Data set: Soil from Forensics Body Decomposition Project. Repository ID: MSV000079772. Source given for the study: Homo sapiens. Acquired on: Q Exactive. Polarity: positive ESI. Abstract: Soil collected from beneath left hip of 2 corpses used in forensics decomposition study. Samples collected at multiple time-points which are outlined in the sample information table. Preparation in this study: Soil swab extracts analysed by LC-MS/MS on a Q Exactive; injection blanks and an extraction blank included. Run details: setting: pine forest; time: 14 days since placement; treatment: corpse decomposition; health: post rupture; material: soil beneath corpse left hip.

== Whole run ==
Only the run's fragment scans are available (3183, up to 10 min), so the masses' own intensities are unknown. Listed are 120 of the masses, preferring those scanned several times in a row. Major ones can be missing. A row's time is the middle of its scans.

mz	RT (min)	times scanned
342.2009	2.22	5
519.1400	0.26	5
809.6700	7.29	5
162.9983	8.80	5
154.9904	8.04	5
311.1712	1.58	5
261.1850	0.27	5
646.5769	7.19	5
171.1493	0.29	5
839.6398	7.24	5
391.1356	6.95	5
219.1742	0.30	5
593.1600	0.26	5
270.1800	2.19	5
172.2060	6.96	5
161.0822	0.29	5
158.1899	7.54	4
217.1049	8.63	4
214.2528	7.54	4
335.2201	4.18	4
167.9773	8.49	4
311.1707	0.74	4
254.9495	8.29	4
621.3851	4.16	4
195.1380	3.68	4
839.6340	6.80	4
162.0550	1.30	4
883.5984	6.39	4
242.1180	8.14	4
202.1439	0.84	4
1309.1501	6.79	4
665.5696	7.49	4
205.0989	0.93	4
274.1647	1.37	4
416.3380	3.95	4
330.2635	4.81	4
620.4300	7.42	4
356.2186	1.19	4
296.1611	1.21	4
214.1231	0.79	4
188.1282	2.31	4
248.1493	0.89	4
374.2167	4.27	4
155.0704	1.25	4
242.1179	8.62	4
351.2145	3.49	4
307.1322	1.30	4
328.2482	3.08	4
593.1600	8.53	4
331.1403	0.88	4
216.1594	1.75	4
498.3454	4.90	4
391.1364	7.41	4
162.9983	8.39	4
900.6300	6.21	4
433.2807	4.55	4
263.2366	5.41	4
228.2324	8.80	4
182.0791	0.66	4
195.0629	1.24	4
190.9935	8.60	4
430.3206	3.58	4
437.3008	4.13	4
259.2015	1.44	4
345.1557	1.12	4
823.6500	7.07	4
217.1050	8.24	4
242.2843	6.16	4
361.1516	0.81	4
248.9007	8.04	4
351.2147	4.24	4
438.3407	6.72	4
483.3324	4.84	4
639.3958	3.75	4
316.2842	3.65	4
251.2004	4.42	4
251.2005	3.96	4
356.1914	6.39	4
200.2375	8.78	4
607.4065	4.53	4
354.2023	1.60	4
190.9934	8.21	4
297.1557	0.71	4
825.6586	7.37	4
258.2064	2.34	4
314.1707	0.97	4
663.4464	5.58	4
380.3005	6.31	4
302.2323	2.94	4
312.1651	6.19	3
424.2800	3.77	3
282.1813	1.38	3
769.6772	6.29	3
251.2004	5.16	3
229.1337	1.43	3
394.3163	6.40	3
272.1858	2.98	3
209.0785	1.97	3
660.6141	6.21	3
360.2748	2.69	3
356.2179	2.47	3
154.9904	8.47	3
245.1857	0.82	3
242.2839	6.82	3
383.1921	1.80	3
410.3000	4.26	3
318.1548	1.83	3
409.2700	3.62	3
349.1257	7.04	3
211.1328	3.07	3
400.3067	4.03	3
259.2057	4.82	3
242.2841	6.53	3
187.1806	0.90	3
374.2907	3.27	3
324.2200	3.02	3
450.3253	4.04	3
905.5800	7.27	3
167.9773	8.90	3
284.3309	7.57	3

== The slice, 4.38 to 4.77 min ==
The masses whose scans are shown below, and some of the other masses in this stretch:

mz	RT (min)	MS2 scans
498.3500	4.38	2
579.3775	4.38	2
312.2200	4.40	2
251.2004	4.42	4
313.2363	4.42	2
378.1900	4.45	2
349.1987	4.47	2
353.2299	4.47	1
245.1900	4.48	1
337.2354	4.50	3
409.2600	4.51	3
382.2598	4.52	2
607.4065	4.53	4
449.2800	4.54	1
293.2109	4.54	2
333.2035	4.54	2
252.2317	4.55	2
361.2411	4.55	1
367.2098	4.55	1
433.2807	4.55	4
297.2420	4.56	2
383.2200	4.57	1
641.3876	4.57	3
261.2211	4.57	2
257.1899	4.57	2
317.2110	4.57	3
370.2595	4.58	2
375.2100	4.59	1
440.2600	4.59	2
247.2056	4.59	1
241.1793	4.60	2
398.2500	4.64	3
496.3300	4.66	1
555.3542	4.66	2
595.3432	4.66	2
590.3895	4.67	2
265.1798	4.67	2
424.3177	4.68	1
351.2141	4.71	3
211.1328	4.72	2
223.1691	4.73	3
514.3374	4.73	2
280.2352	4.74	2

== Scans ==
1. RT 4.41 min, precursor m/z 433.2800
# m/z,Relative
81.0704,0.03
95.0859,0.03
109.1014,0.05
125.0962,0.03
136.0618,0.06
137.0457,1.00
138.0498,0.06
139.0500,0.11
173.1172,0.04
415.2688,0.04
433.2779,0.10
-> Best ion formula, uncertain: C23H37N4O4+.
Fragment ions:
- 109.1014 C8H13+
- 137.0457 C5H5N4O+
- 433.2779 C23H37N4O4+ precursor

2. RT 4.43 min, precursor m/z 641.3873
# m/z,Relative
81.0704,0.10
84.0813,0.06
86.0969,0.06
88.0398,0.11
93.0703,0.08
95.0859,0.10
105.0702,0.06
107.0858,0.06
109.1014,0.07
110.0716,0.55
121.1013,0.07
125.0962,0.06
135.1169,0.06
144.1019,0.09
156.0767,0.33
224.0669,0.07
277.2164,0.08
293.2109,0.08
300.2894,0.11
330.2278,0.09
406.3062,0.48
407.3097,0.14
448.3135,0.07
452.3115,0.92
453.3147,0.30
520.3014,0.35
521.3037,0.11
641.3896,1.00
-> Low-mass fragments fit 156.0767 C6H10N3O2+, 144.1019 C7H14NO2+, 135.1169 C10H15+, 110.0716 C5H8N3+, 109.1014 C8H13+, 107.0858 C8H11+, 105.0702 C8H9+, 95.0859 C7H11+, 93.0703 C7H9+, 88.0398 C3H6NO2+, 86.0969 C5H12N+, 84.0813 C5H10N+, 81.0704 C6H9+.

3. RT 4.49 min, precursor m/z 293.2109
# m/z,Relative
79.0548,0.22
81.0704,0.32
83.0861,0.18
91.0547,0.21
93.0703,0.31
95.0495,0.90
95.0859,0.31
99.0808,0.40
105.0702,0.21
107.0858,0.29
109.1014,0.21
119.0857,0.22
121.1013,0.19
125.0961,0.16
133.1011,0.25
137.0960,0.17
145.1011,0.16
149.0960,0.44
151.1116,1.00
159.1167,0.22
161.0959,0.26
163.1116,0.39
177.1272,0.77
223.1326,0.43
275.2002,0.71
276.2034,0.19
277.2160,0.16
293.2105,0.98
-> Ion formula C18H29O3+; adduct and structure open.
Fragment ions:
- 79.0548 C6H7+
- 81.0704 C6H9+
- 83.0861 C6H11+
- 91.0547 C7H7+
- 93.0703 C7H9+
- 95.0495 C6H7O+ loss of C12H22O2
- 95.0859 C7H11+ loss of C11H18O3
- 99.0808 C6H11O+ loss of C12H18O2
- 105.0702 C8H9+ loss of C10H20O3
- 107.0858 C8H11+ loss of C10H18O3
- 109.1014 C8H13+ loss of C10H16O3
- 119.0857 C9H11+ loss of C9H18O3
- 137.0960 C9H13O+ loss of C9H16O2
- 145.1011 C11H13+ loss of C7H16O3
- 149.0960 C10H13O+ loss of C8H16O2
- 151.1116 C10H15O+ loss of C8H14O2
- 159.1167 C12H15+ loss of C6H14O3
- 161.0959 C11H13O+ loss of C7H16O2
- 163.1116 C11H15O+ loss of C7H14O2
- 177.1272 C12H17O+ loss of C6H12O2
- 223.1326 C13H19O3+ loss of C5H10
- 275.2002 C18H27O2+ loss of H2O
- 293.2105 C18H29O3+ precursor

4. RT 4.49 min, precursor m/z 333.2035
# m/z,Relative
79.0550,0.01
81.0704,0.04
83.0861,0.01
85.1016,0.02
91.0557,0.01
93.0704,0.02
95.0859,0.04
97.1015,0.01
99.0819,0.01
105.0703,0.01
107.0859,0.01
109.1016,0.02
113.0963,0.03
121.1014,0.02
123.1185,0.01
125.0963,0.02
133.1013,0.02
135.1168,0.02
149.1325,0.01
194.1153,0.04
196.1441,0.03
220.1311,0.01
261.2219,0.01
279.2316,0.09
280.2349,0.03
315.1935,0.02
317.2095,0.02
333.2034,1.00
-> C18H30NaO4+; most likely C18H30O4 as [M+Na]+. No structure assigned. This scan alone may not settle the call.
Fragment ions:
- 79.0550 C6H7+
- 81.0704 C6H9+
- 83.0861 C6H11+
- 85.1016 C6H13+
- 93.0704 C7H9+
- 95.0859 C7H11+
- 97.1015 C7H13+
- 105.0703 C8H9+
- 107.0859 C8H11+
- 109.1016 C8H13+
- 113.0963 C7H13O+
- 135.1168 C10H15+ loss of C8H15NaO4
- 149.1325 C11H17+ loss of C7H13NaO4
- 315.1935 C18H28NaO3+ loss of H2O
- 333.2034 C18H30NaO4+ precursor

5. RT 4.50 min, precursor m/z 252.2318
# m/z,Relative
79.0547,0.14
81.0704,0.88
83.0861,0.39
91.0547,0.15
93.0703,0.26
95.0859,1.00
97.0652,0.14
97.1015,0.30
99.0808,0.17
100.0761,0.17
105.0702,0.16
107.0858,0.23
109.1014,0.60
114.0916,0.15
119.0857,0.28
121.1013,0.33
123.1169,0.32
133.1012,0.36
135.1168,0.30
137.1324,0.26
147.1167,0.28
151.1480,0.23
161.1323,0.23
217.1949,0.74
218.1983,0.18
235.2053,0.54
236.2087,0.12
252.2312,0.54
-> A weak lead: FA 16:2 amide, C16H29NO, [M+H]+.
Fragment ions:
- 79.0547 C6H7+ loss of C10H23NO
- 81.0704 C6H9+ loss of C10H21NO
- 83.0861 C6H11+ loss of C10H19NO
- 91.0547 C7H7+
- 93.0703 C7H9+ loss of C9H21NO
- 95.0859 C7H11+ loss of C9H19NO
- 97.0652 C6H9O+ loss of C10H21N
- 97.1015 C7H13+ loss of C9H17NO
- 99.0808 C6H11O+ loss of C10H19N
- 100.0761 C5H10NO+ loss of C11H20
- 105.0702 C8H9+
- 107.0858 C8H11+ loss of C8H19NO
- 109.1014 C8H13+ loss of C8H17NO
- 114.0916 C6H12NO+ loss of C10H18
- 119.0857 C9H11+
- 123.1169 C9H15+ loss of C7H15NO
- 135.1168 C10H15+ loss of C6H15NO
- 137.1324 C10H17+ loss of C6H13NO
- 151.1480 C11H19+ loss of C5H11NO
- 217.1949 C16H25+ loss of H2O + NH3
- 235.2053 C16H27O+ loss of NH3
- 252.2312 C16H30NO+ precursor

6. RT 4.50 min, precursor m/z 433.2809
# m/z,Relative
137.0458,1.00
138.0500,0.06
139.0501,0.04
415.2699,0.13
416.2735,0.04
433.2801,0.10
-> Best ion formula, uncertain: C23H37N4O4+.
Fragment ions:
- 137.0458 C5H5N4O+
- 415.2699 C23H35N4O3+ loss of H2O
- 433.2801 C23H37N4O4+ precursor

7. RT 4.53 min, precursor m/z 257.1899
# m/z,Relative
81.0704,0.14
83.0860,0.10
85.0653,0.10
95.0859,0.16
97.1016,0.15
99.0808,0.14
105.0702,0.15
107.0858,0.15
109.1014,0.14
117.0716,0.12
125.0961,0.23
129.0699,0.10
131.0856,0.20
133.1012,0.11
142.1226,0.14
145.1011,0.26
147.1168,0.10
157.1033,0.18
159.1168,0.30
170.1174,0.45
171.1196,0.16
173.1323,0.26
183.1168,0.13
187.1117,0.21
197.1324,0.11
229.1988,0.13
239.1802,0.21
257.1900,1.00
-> Ion formula C18H25O+; adduct and structure open.
Fragment ions:
- 81.0704 C6H9+ loss of C12H16O
- 83.0860 C6H11+ loss of C12H14O
- 85.0653 C5H9O+ loss of C13H16
- 95.0859 C7H11+ loss of C11H14O
- 97.1016 C7H13+ loss of C11H12O
- 99.0808 C6H11O+ loss of C12H14
- 105.0702 C8H9+ loss of C10H16O
- 107.0858 C8H11+ loss of C10H14O
- 109.1014 C8H13+ loss of C10H12O
- 129.0699 C10H9+ loss of C8H16O
- 131.0856 C10H11+ loss of C8H14O
- 145.1011 C11H13+ loss of C7H12O
- 147.1168 C11H15+ loss of C7H10O
- 159.1168 C12H15+ loss of C6H10O
- 173.1323 C13H17+ loss of C5H8O
- 183.1168 C14H15+ loss of C4H10O
- 187.1117 C13H15O+ loss of C5H10
- 197.1324 C15H17+ loss of C3H8O
- 239.1802 C18H23+ loss of H2O
- 257.1900 C18H25O+ precursor

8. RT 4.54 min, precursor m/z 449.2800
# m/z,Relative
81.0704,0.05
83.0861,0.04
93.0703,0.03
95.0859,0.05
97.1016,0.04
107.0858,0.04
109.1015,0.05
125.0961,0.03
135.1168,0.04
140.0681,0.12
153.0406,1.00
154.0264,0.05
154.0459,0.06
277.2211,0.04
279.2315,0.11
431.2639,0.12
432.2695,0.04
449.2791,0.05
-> Low-mass fragments fit 109.1015 C8H13+, 95.0859 C7H11+.

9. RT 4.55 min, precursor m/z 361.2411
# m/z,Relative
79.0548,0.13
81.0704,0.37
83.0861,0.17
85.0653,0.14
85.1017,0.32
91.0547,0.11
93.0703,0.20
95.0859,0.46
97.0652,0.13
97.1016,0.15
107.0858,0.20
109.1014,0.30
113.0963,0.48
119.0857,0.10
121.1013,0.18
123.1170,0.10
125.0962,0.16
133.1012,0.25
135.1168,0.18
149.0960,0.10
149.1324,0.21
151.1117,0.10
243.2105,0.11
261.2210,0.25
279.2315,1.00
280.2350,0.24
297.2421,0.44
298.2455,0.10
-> Tentative formulas, best first: C19H37O4S+, score 0.81. The first would be C19H36O4S as [M+H]+. Under C19H37O4S+: assigned product ions: 297.2421 C18H33O3+, 279.2315 C18H31O2+, 261.2210 C18H29O+, 243.2105 C18H27+, 151.1117 C10H15O+, 149.1324 C11H17+, 149.0960 C10H13O+, 135.1168 C10H15+, 123.1170 C9H15+, 119.0857 C9H11+, 113.0963 C7H13O+, 109.1014 C8H13+, 107.0858 C8H11+, 97.1016 C7H13+, 97.0652 C6H9O+, 95.0859 C7H11+, 93.0703 C7H9+, 91.0547 C7H7+, 85.1017 C6H13+, 85.0653 C5H9O+, 83.0861 C6H11+, 81.0704 C6H9+, 79.0548 C6H7+.

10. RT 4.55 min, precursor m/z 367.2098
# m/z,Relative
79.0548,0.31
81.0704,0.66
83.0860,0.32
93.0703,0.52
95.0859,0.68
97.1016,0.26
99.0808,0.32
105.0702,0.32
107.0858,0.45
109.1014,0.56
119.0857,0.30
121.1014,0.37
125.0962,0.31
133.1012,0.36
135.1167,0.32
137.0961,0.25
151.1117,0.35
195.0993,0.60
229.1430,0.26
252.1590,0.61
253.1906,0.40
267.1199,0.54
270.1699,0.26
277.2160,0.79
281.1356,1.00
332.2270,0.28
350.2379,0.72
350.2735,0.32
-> Low-mass fragments fit 151.1117 C10H15O+, 137.0961 C9H13O+, 135.1167 C10H15+, 119.0857 C9H11+, 109.1014 C8H13+, 107.0858 C8H11+, 105.0702 C8H9+, 99.0808 C6H11O+, 97.1016 C7H13+, 95.0859 C7H11+, 93.0703 C7H9+, 83.0860 C6H11+, 81.0704 C6H9+, 79.0548 C6H7+.

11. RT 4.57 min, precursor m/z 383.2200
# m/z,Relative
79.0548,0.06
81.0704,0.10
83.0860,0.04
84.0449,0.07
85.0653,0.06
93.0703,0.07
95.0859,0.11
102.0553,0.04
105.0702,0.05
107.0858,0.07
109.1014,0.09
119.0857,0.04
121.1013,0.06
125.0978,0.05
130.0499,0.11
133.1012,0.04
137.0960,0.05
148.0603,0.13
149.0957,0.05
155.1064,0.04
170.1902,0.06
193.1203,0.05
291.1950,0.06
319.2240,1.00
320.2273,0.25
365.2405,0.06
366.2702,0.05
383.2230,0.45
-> Best ion formula, uncertain: C22H32NaO4+. Another ion of the same compound would help confirm this.

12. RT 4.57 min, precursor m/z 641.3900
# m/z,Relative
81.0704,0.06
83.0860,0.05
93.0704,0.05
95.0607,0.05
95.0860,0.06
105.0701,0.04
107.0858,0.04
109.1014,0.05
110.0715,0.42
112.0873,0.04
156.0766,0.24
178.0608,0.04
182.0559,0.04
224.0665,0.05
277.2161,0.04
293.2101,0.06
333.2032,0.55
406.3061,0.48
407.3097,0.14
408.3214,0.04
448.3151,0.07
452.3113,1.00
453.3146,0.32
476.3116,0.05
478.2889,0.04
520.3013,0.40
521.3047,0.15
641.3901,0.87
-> Low-mass fragments fit 156.0766 C6H10N3O2+, 110.0715 C5H8N3+, 95.0860 C7H11+, 95.0607 C5H7N2+, 81.0704 C6H9+.

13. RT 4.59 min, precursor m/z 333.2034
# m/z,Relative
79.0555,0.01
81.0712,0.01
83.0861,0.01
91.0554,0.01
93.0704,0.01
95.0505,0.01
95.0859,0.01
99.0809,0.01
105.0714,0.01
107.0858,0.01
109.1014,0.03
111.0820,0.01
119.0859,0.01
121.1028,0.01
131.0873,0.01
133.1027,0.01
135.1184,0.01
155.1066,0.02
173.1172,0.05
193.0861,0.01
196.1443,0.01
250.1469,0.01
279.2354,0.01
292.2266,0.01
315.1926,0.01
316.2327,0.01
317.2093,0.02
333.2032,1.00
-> C18H30NaO4+; most likely C18H30O4 as [M+Na]+. No structure assigned. This scan alone may not settle the call.
Fragment ions:
- 83.0861 C6H11+
- 93.0704 C7H9+
- 95.0859 C7H11+
- 99.0809 C6H11O+
- 107.0858 C8H11+
- 109.1014 C8H13+
- 119.0859 C9H11+
- 155.1066 C9H15O2+ loss of C9H15NaO2
- 173.1172 C9H17O3+ loss of C9H13NaO
- 193.0861 C11H13O3+
- 315.1926 C18H28NaO3+ loss of H2O
- 333.2032 C18H30NaO4+ precursor

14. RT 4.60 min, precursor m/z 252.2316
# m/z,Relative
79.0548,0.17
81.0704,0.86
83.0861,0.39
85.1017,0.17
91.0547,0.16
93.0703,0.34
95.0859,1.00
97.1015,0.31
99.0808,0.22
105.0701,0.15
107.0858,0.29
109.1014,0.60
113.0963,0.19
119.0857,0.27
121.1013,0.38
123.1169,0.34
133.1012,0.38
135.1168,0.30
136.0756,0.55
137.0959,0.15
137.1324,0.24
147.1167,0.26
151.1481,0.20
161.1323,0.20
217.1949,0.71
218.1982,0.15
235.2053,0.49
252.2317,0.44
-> A weak lead: FA 16:2 amide, C16H29NO, [M+H]+.
Fragment ions:
- 79.0548 C6H7+ loss of C10H23NO
- 81.0704 C6H9+ loss of C10H21NO
- 83.0861 C6H11+ loss of C10H19NO
- 85.1017 C6H13+ loss of C10H17NO
- 91.0547 C7H7+
- 93.0703 C7H9+ loss of C9H21NO
- 95.0859 C7H11+ loss of C9H19NO
- 97.1015 C7H13+ loss of C9H17NO
- 99.0808 C6H11O+ loss of C10H19N
- 105.0701 C8H9+
- 107.0858 C8H11+ loss of C8H19NO
- 109.1014 C8H13+ loss of C8H17NO
- 113.0963 C7H13O+ loss of C9H17N
- 119.0857 C9H11+
- 123.1169 C9H15+ loss of C7H15NO
- 135.1168 C10H15+ loss of C6H15NO
- 137.0959 C9H13O+ loss of C7H17N
- 137.1324 C10H17+ loss of C6H13NO
- 151.1481 C11H19+ loss of C5H11NO
- 217.1949 C16H25+ loss of H2O + NH3
- 235.2053 C16H27O+ loss of NH3
- 252.2317 C16H30NO+ precursor

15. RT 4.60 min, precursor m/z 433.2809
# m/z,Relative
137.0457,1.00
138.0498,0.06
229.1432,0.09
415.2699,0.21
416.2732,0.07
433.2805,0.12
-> Best ion formula, uncertain: C23H37N4O4+.
Fragment ions:
- 137.0457 C5H5N4O+
- 229.1432 C12H21O4+
- 415.2699 C23H35N4O3+ loss of H2O
- 433.2805 C23H37N4O4+ precursor

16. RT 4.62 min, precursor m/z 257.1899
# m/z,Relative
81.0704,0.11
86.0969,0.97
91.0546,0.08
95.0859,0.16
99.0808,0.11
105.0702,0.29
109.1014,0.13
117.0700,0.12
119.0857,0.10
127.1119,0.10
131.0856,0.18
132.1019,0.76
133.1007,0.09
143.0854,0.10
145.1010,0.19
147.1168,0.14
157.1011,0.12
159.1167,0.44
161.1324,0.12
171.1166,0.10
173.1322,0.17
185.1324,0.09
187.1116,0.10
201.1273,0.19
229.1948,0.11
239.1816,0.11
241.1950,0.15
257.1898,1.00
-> Precursor loses CO to 229.1948, C4H8 to 201.1273. Low-mass fragments fit 173.1322 C13H17+, 171.1166 C13H15+, 161.1324 C12H17+, 159.1167 C12H15+, 157.1011 C12H13+, 147.1168 C11H15+, 145.1010 C11H13+, 143.0854 C11H11+, 131.0856 C10H11+, 127.1119 C8H15O+, 119.0857 C9H11+, 117.0700 C9H9+, 109.1014 C8H13+, 105.0702 C8H9+, 99.0808 C6H11O+, 95.0859 C7H11+, 91.0546 C7H7+, 81.0704 C6H9+.

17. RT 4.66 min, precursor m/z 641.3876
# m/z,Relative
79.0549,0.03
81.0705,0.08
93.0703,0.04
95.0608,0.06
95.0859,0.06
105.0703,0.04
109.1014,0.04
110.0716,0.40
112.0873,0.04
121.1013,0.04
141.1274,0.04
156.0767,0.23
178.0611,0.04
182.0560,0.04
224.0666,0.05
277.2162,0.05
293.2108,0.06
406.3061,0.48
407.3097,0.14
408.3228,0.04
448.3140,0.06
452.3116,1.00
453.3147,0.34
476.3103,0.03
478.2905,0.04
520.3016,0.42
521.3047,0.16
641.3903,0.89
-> Low-mass fragments fit 156.0767 C6H10N3O2+, 110.0716 C5H8N3+, 95.0859 C7H11+, 95.0608 C5H7N2+, 81.0705 C6H9+.

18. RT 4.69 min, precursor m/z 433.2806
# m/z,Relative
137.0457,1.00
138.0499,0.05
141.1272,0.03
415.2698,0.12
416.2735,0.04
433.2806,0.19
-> Best ion formula, uncertain: C23H37N4O4+.
Fragment ions:
- 137.0457 C5H5N4O+
- 415.2698 C23H35N4O3+ loss of H2O
- 433.2806 C23H37N4O4+ precursor

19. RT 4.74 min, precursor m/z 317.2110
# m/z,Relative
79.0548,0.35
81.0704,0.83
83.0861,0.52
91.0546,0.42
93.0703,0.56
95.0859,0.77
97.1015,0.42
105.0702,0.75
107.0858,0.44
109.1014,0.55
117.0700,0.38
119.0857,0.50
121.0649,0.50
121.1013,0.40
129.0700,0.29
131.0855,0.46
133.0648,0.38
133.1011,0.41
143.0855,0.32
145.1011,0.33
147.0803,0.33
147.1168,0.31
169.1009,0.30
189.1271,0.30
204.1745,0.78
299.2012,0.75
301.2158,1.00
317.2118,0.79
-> Ion formula C20H29O3+; adduct and structure open.
Fragment ions:
- 79.0548 C6H7+
- 81.0704 C6H9+
- 83.0861 C6H11+
- 91.0546 C7H7+
- 93.0703 C7H9+
- 95.0859 C7H11+
- 97.1015 C7H13+
- 105.0702 C8H9+
- 107.0858 C8H11+
- 109.1014 C8H13+
- 117.0700 C9H9+
- 119.0857 C9H11+ loss of C11H18O3
- 121.0649 C8H9O+ loss of C12H20O2
- 129.0700 C10H9+ loss of C10H20O3
- 131.0855 C10H11+ loss of C10H18O3
- 133.0648 C9H9O+ loss of C11H20O2
- 143.0855 C11H11+ loss of C9H18O3
- 145.1011 C11H13+ loss of C9H16O3
- 147.0803 C10H11O+ loss of C10H18O2
- 147.1168 C11H15+ loss of C9H14O3
- 169.1009 C13H13+ loss of C7H16O3
- 189.1271 C13H17O+ loss of C7H12O2
- 299.2012 C20H27O2+ loss of H2O
- 317.2118 C20H29O3+ precursor

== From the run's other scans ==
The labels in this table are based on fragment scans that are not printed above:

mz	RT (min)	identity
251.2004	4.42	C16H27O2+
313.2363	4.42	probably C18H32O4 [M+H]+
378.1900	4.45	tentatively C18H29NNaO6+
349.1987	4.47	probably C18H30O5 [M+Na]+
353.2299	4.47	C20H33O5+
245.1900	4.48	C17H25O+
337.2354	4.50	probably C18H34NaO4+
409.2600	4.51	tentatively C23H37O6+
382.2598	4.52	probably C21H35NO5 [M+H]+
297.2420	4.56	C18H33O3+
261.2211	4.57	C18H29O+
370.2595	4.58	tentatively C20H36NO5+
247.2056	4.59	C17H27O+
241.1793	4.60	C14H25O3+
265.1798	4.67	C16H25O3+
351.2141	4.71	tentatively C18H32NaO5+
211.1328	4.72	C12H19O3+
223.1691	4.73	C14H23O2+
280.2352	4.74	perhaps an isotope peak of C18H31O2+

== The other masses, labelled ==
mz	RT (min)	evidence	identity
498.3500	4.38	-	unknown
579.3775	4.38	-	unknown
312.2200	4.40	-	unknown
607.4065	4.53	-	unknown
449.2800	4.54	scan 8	unknown
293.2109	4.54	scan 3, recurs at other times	C18H29O3+ (perhaps background, or a peak's tail)
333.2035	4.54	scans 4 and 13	probably C18H30O4 [M+Na]+
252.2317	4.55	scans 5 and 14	tentatively FA 16:2 amide, C16H29NO [M+H]+
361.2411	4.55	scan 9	unknown
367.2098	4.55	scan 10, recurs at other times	unknown (perhaps background, or a peak's tail)
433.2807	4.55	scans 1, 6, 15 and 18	tentatively C23H37N4O4+
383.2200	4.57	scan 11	tentatively C22H32NaO4+
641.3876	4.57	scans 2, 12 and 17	unknown
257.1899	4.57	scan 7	C18H25O+
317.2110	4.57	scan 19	C20H29O3+
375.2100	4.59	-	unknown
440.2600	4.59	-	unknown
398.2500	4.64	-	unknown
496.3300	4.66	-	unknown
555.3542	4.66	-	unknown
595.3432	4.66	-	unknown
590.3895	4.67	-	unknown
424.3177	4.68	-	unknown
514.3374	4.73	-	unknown